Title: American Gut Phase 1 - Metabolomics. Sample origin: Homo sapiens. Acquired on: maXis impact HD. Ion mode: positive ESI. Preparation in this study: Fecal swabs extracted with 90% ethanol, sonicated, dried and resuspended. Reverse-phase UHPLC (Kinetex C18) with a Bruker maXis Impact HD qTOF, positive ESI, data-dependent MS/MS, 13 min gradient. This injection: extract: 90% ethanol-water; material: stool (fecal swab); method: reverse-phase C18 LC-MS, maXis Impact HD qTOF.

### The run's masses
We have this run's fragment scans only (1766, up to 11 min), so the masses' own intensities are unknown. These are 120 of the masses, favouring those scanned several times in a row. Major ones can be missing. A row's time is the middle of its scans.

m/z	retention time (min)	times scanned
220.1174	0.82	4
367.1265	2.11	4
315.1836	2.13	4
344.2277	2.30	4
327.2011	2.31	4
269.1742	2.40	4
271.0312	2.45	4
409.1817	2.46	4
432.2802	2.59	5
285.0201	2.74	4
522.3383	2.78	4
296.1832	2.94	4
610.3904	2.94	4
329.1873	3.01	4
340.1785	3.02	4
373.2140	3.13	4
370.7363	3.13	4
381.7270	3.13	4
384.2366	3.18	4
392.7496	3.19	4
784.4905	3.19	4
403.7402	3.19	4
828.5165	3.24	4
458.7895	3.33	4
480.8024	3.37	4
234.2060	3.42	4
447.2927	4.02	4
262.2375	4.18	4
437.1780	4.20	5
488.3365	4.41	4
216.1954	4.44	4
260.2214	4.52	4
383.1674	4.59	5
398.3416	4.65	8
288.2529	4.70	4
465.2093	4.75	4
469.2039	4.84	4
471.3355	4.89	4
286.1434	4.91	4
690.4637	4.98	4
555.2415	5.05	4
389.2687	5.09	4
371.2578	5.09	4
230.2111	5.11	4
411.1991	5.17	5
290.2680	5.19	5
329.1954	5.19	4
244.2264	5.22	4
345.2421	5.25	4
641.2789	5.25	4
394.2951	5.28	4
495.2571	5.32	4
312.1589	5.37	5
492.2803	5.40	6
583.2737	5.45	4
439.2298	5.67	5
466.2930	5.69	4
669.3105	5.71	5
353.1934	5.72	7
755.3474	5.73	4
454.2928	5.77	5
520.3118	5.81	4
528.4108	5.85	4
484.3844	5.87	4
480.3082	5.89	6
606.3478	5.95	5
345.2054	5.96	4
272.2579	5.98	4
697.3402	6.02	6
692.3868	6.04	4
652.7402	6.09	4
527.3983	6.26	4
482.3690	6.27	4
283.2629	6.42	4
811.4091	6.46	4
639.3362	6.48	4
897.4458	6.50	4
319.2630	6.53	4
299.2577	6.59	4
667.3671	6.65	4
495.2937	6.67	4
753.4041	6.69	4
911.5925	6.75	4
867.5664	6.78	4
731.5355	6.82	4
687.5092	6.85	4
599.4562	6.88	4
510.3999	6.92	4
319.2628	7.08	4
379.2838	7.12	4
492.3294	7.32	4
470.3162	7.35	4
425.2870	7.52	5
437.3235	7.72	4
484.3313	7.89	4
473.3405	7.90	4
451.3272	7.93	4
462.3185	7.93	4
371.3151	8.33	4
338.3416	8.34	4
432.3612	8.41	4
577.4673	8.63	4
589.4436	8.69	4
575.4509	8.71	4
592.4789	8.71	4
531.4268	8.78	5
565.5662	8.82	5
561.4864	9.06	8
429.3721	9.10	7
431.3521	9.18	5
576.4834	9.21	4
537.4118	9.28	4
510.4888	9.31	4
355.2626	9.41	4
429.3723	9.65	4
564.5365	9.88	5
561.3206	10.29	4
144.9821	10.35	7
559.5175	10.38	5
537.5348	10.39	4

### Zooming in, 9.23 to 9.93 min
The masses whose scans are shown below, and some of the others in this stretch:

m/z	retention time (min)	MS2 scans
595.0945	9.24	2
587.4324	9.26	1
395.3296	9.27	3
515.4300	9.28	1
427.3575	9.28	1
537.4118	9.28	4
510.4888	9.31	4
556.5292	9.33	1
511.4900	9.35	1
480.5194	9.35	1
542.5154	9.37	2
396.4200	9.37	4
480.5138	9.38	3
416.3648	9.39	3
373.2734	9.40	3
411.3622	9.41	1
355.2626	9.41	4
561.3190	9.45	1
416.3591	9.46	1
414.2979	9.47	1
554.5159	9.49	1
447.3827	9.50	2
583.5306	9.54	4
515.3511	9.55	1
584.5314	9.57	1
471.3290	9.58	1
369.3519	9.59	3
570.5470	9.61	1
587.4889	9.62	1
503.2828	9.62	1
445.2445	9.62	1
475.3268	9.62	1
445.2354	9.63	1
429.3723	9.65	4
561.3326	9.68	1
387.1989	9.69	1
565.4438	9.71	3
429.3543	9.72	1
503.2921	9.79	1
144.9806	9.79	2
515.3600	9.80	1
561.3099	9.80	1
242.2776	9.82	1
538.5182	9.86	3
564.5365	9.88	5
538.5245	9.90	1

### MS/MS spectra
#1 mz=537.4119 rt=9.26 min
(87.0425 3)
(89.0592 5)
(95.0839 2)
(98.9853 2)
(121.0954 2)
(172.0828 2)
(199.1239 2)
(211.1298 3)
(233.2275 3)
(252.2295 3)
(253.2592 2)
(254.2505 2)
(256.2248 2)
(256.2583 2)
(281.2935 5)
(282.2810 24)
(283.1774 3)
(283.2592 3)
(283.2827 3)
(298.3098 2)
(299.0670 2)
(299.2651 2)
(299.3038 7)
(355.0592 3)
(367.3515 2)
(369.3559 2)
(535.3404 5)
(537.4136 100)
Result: Best ion formula, uncertain: C30H58NaO6+. This ion alone may not settle the call.

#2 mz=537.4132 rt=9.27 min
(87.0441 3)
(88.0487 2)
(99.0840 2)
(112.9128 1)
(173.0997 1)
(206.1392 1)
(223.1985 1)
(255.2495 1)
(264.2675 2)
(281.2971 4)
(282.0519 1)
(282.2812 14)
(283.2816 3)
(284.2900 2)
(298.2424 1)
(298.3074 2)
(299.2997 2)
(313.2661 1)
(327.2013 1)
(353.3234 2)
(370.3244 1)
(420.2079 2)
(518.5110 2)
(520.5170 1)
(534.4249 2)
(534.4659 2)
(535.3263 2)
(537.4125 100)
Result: Best ion formula, uncertain: C30H58NaO6+. This ion alone may not settle the call.

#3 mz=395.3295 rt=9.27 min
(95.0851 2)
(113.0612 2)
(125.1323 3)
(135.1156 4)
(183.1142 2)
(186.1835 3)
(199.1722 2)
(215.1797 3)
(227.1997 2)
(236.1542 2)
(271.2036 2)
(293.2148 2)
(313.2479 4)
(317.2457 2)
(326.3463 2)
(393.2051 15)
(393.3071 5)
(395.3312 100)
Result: Small ions: 125.1323 C9H17+, 95.0851 C7H11+. No formula scored well. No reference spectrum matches.

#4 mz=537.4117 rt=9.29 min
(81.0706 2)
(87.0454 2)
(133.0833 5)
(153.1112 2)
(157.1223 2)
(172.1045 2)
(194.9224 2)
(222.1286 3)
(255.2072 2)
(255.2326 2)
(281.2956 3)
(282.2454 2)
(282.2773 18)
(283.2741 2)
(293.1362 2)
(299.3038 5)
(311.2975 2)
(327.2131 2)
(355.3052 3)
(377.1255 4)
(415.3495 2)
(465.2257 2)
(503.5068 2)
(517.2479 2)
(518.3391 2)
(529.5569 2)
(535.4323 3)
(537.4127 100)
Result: Best ion formula, uncertain: C30H58NaO6+. This ion alone may not settle the call.

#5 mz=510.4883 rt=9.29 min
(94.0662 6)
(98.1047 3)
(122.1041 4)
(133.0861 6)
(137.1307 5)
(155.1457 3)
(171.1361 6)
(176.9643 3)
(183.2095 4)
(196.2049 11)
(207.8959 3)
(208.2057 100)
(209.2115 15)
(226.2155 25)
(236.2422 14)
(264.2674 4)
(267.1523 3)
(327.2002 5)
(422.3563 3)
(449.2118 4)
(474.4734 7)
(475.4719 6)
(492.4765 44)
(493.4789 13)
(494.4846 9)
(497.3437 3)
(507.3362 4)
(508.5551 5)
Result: Ion C32H64NO3+, likely [M+H]+ of C32H63NO3; structure open. Likely class: Sphingolipids.
Annotated peaks: 196.2049 C13H26N+; 208.2057 C14H26N+; 226.2155 C14H28NO+; 264.2674 C18H34N+; 492.4765 C32H62NO2+ (H2O lost)

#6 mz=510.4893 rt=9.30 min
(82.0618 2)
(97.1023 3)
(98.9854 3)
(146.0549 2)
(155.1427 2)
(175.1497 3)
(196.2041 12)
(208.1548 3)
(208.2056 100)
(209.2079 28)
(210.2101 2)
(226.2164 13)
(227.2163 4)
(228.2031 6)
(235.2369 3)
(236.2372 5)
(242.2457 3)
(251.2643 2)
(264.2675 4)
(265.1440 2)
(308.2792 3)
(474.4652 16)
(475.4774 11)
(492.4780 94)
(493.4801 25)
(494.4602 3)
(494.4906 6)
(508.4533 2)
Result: Ion C32H64NO3+, likely [M+H]+ of C32H63NO3; structure open. Likely class: Sphingolipids.
Annotated peaks: 208.2056 C14H26N+; 226.2164 C14H28NO+; 236.2372 C16H30N+; 264.2675 C18H34N+; 474.4652 C32H60NO+ (2 H2O lost); 492.4780 C32H62NO2+ (H2O lost)

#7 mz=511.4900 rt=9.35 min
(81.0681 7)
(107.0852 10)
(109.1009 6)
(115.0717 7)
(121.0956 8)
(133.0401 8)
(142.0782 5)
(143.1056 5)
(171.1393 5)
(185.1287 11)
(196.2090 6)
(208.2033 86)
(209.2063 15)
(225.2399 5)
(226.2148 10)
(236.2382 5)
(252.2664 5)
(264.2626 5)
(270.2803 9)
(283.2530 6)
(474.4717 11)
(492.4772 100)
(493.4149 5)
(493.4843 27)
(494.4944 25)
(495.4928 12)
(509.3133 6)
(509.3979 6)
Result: Best ion formula, uncertain: C32H64NO3+. What was isolated is the M+1 isotope of that ion.

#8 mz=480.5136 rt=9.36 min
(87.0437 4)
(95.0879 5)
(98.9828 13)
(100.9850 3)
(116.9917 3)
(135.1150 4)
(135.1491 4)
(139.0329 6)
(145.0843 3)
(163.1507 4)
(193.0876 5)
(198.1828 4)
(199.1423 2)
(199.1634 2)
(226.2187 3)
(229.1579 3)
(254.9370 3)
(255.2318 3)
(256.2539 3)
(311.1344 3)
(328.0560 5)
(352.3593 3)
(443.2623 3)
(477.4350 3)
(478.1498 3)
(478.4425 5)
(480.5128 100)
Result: Best ion formula, uncertain: C32H66NO+. This scan alone may not settle the call.

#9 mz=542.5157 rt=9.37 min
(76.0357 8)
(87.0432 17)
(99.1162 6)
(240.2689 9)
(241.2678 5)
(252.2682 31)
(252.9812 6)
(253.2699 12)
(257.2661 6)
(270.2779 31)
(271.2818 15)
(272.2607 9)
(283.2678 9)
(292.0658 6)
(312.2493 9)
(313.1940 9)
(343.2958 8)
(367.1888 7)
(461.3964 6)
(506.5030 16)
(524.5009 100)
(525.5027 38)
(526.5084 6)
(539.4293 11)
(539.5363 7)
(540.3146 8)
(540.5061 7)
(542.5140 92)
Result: Probably Cer 33:0;O3, C33H67NO4, as [M+H]+.
Annotated peaks: 87.0432 C4H7O2+; 99.1162 C7H15+; 240.2689 C16H34N+; 252.2682 C17H34N+; 270.2779 C17H36NO+; 524.5009 C33H66NO3+ (H2O lost); 542.5140 precursor

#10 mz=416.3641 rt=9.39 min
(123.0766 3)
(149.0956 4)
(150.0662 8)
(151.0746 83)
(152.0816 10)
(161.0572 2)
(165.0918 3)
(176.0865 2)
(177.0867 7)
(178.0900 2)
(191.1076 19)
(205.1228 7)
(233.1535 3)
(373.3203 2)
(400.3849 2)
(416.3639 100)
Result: Candidate ion formulas, none certain: C26H46N3O+ 0.16. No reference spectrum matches.

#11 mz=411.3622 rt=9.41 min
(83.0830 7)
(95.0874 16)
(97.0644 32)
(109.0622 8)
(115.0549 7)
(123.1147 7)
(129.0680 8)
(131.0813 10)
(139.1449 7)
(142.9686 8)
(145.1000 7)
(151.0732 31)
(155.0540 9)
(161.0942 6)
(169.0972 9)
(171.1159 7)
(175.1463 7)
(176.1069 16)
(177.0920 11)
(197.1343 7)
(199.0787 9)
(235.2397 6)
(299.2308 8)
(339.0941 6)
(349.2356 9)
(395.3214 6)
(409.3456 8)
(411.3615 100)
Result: Best ion formula, uncertain: C29H47O+.

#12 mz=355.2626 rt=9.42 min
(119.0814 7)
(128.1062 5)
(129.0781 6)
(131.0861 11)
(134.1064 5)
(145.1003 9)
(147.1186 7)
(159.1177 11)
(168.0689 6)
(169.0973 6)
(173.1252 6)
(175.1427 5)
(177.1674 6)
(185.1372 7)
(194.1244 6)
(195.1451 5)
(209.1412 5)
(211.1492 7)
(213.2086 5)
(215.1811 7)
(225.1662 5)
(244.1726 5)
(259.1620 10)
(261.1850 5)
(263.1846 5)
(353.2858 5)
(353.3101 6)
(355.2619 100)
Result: Best ion formula, uncertain: C24H35O2+.

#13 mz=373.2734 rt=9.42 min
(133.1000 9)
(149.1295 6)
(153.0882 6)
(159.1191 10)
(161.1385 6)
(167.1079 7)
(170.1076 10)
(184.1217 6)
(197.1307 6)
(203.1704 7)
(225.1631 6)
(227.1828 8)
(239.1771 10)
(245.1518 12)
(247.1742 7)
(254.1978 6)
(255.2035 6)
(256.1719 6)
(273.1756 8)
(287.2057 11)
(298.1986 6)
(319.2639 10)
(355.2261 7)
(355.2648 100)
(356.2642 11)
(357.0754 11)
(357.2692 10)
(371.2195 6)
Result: Ion formula C24H37O3+; adduct and structure open.

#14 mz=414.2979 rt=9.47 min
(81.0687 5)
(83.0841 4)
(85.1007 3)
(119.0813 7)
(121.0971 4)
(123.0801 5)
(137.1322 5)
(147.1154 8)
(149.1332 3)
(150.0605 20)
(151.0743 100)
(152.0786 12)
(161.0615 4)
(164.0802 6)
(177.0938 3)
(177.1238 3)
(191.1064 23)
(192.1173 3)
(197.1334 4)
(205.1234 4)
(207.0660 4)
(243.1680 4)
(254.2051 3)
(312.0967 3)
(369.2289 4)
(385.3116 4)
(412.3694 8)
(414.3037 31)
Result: Ion formula C26H40NO3+; adduct and structure open. This scan alone may not settle the call.
Annotated peaks: 81.0687 C6H9+; 123.0801 C8H11O+; 137.1322 C10H17+; 151.0743 C9H11O2+; 191.1064 C12H15O2+; 414.3037 precursor

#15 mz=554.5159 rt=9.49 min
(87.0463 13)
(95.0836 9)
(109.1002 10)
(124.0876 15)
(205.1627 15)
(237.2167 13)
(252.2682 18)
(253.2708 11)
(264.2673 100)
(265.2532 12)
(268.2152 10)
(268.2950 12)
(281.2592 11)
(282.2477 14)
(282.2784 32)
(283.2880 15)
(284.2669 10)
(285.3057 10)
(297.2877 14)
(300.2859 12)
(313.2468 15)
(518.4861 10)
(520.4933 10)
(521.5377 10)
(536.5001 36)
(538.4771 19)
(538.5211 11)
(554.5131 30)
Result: Best ion formula, uncertain: C34H68NO4+. Likely class: Sphingolipids.
Annotated peaks: 109.1002 C8H13+; 252.2682 C17H34N+; 264.2673 C18H34N+; 265.2532 C18H33O+; 282.2784 C18H36NO+; 536.5001 C34H66NO3+ (H2O lost); 554.5131 precursor

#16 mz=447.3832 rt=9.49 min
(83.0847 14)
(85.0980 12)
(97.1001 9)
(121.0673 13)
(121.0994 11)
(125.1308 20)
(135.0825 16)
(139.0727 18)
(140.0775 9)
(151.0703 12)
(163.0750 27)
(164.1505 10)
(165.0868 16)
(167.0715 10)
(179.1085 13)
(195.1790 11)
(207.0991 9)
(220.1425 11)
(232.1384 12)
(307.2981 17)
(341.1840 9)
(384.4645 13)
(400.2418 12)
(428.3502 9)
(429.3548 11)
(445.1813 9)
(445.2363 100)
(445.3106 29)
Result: Best ion formula, uncertain: C29H51O3+. Much of the strong signal is not assigned to this ion.

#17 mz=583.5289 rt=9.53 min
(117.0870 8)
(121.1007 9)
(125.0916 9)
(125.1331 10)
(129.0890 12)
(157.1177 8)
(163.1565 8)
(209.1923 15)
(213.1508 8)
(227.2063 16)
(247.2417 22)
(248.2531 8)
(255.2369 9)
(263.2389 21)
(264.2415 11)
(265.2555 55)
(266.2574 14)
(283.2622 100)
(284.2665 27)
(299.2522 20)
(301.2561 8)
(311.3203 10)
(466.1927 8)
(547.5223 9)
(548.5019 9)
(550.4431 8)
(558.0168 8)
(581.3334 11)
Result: Ion formula C36H71O5+; adduct and structure open. Much of the strong signal is not assigned to this ion.

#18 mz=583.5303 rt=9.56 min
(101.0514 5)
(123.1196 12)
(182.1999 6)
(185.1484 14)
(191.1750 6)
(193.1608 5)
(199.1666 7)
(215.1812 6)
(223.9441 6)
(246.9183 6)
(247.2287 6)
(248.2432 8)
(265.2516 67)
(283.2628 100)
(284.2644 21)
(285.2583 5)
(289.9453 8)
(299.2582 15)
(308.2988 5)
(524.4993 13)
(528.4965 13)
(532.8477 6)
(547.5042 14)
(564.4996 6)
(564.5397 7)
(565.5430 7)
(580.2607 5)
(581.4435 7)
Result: Ion formula C36H71O5+; adduct and structure open. Likely class: Fatty Acyls.
Possible structures for C36H70O5 [M+H]+ (probability): 0.09 12-(12-hydroxyoctadecanoyloxy)octadecanoic acid, CCCCCCC(O)CCCCCCCCCCC(=O)OC(CCCCCC)CCCCCCCCCCC(=O)O; 0.04 2-(2-hexadecanoyloxyethoxy)ethyl hexadecanoate, CCCCCCCCCCCCCCCC(=O)OCCOCCOC(=O)CCCCCCCCCCCCCCC; 0.87 none of these
Annotated peaks: 265.2516 C18H33O+; 283.2628 C18H35O2+; 285.2583 C21H33+; 299.2582 C18H35O3+; 547.5042 C36H67O3+ (2 H2O lost)

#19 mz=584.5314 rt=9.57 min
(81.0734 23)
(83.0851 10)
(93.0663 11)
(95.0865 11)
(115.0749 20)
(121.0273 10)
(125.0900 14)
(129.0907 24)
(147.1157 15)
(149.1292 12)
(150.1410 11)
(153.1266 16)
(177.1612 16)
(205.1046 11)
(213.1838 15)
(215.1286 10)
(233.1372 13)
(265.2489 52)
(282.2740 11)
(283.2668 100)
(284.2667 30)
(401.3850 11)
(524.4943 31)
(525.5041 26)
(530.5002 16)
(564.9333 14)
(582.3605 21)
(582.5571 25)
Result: Best ion formula, uncertain: C36H71O5+. What was isolated is the M+1 isotope of that ion.

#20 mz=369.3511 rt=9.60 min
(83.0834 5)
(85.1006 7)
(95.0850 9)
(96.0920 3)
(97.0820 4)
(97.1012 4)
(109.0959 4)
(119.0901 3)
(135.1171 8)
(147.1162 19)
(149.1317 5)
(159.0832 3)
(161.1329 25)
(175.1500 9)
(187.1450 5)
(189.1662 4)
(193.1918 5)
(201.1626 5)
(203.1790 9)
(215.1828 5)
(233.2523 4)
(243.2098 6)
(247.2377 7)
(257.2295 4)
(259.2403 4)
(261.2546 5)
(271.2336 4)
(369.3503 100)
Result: Tentatively Cholesterol, CC(C)CCCC(C)C1CCC2C3CC=C4CC(O)CCC4(C)C3CCC12C or a related isomer (C27H46O, [M+H-H2O]+). Likely class: Steroids and steroid derivatives.
Possible structures (probability): 0.10 Cholesterol, CC(C)CCCC(C)C1CCC2C3CC=C4CC(O)CCC4(C)C3CCC12C as [M+H-H2O]+; 0.05 CC(C)CCCC(C)C1CCC2C3CC(O)C4=CCCCC4(C)C3CCC12C as [M+H-H2O]+; 0.04 9,10-seco-5,7,10(19)-cholestatriene, C=C1CCCCC1=CC=C1CCCC2(C)C1CCC2C(C)CCCC(C)C as [M+H]+; 0.03 CC(C)CCCC(C)C1CCC2C3C(O)CC4=CCCCC4(C)C3CCC12C as [M+H-H2O]+; 0.78 none of these
Annotated peaks: 85.1006 C6H13+; 95.0850 C7H11+; 97.1012 C7H13+; 135.1171 C10H15+; 147.1162 C11H15+; 149.1317 C11H17+; 161.1329 C12H17+; 201.1626 C15H21+; 203.1790 C15H23+; 243.2098 C18H27+; 259.2403 C19H31+; 369.3503 precursor

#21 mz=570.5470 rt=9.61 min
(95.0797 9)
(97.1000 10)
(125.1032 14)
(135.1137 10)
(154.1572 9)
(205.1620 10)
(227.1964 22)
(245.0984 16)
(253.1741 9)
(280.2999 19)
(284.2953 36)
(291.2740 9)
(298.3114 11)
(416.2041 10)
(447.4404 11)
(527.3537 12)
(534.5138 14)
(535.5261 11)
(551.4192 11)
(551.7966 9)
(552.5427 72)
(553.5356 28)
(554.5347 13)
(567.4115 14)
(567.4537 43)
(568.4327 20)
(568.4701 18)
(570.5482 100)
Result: Ion formula C35H72NO4+; adduct and structure open. This scan alone may not settle the call.

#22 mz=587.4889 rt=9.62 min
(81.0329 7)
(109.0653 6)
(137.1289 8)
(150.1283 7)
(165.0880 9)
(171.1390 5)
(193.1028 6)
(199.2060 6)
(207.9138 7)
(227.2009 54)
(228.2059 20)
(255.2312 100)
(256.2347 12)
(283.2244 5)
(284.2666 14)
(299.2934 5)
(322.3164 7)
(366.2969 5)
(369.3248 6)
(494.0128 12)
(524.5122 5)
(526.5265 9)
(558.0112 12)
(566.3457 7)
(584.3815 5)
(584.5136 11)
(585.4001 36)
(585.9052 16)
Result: Best ion formula, uncertain: C34H67O7+.
Annotated peaks: 81.0329 C5H5O+; 109.0653 C7H9O+; 199.2060 C13H27O+; 227.2009 C14H27O2+; 255.2312 C16H31O2+; 299.2934 C19H39O2+

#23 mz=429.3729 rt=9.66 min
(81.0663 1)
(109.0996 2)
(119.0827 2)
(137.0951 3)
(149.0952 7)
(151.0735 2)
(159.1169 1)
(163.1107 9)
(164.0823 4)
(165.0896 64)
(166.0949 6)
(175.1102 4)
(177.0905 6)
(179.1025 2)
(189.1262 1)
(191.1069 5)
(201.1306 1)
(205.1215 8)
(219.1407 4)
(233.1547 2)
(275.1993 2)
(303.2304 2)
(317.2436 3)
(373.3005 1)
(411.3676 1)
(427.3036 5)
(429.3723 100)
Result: Ion formula C29H49O2+; adduct and structure open. Likely class: Prenol lipids.
Possible structures (probability): 0.12 Cc1c(C)c2c(c(C)c1O)C=CC(C)(CCCC(C)CCCC(C)CCCC(C)C)O2 as [M+H]+; 0.09 Tocopherylquinone, CC1=C(C)C(=O)C(CCC(C)(O)CCCC(C)CCCC(C)CCCC(C)C)=C(C)C1=O as [M+H-H2O]+; 0.04 Cc1c(C)c2c(c(C)c1O)CCC(C)(CCCC(C)CCCC(C)CCCC(C)(C)O)O2 as [M+H-H2O]+; 0.03 13-hydroxy-alpha-tocopherol, Cc1c(C)c2c(c(C)c1O)CCC(C)(CCCC(C)CCCC(C)CCCC(C)CO)O2 as [M+H-H2O]+; 0.72 none of these
Annotated peaks: 137.0951 C9H13O+; 149.0952 C10H13O+; 163.1107 C11H15O+; 165.0896 C10H13O2+; 177.0905 C11H13O2+; 191.1069 C12H15O2+; 205.1215 C13H17O2+; 429.3723 precursor

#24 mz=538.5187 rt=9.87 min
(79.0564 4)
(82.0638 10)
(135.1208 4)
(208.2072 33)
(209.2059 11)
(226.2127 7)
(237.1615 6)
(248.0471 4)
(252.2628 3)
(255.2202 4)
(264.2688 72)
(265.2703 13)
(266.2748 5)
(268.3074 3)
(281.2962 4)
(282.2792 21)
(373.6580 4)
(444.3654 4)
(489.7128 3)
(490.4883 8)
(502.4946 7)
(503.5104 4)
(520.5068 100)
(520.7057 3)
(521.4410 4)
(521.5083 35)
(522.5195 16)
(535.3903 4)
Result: Lipid: Cer 34:1;O2 (C34H67NO3, [M+H]+).
Annotated peaks: 264.2688 C18H34N+; 282.2792 C18H36NO+; 502.4946 C34H64NO+ (2 H2O lost); 520.5068 C34H66NO2+ (H2O lost)

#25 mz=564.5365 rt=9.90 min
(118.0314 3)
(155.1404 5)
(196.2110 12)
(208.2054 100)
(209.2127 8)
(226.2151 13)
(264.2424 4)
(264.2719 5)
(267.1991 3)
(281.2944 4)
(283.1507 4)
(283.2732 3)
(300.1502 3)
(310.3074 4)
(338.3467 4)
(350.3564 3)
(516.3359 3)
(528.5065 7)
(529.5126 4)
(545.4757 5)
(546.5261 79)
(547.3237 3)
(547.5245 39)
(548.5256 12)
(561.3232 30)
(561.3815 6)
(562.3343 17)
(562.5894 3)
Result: Ion C36H70NO3+, likely [M+H]+ of C36H69NO3; structure open. Likely class: Sphingolipids.
Annotated peaks: 208.2054 C14H26N+; 226.2151 C14H28NO+; 546.5261 C36H68NO2+ (H2O lost)

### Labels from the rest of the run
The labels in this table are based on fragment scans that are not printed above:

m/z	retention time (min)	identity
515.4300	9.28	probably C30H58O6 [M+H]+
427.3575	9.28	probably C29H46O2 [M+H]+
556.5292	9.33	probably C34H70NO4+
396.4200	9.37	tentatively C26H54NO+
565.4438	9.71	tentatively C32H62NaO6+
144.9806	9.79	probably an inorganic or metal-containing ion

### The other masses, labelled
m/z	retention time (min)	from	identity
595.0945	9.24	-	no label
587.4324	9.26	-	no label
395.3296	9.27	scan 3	no label
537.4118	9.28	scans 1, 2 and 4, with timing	probably [M+Na]+ of the molecule that gives 515.4300 (C30H58O6)
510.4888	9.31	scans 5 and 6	probably C32H63NO3 [M+H]+
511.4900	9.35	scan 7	perhaps an isotope peak of C32H64NO3+
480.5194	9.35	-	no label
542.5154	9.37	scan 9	likely Cer 33:0;O3, C33H67NO4 [M+H]+
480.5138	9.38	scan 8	tentatively C32H66NO+
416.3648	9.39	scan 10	no label
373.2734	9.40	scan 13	probably C24H37O3+
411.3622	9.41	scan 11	tentatively C29H47O+
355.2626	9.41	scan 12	tentatively C24H35O2+
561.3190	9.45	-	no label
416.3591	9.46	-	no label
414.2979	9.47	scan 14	probably C26H40NO3+
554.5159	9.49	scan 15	tentatively C34H68NO4+
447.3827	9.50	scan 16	tentatively C29H51O3+ (the spectrum may be mixed)
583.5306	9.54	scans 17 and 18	probably C36H71O5+ (the spectrum may be mixed)
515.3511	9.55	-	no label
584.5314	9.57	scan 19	perhaps an isotope peak of C36H71O5+
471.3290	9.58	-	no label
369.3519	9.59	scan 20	tentatively Cholesterol or an isomer, C27H46O [M+H-H2O]+
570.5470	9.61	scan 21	probably C35H72NO4+
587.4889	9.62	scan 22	tentatively C34H67O7+
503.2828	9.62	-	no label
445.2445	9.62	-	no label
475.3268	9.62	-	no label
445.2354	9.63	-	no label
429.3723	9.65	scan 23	C29H49O2+
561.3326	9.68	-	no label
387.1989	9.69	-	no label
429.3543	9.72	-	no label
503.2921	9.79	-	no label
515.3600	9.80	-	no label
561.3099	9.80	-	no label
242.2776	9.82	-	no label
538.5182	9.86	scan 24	Cer 34:1;O2, C34H67NO3 [M+H]+
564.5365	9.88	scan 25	probably C36H69NO3 [M+H]+
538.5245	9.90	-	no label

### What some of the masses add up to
- At 9.28 min, 2 masses probably come from one molecule, C30H58O6: 515.4300 [M+H]+ and 537.4118 [M+Na]+.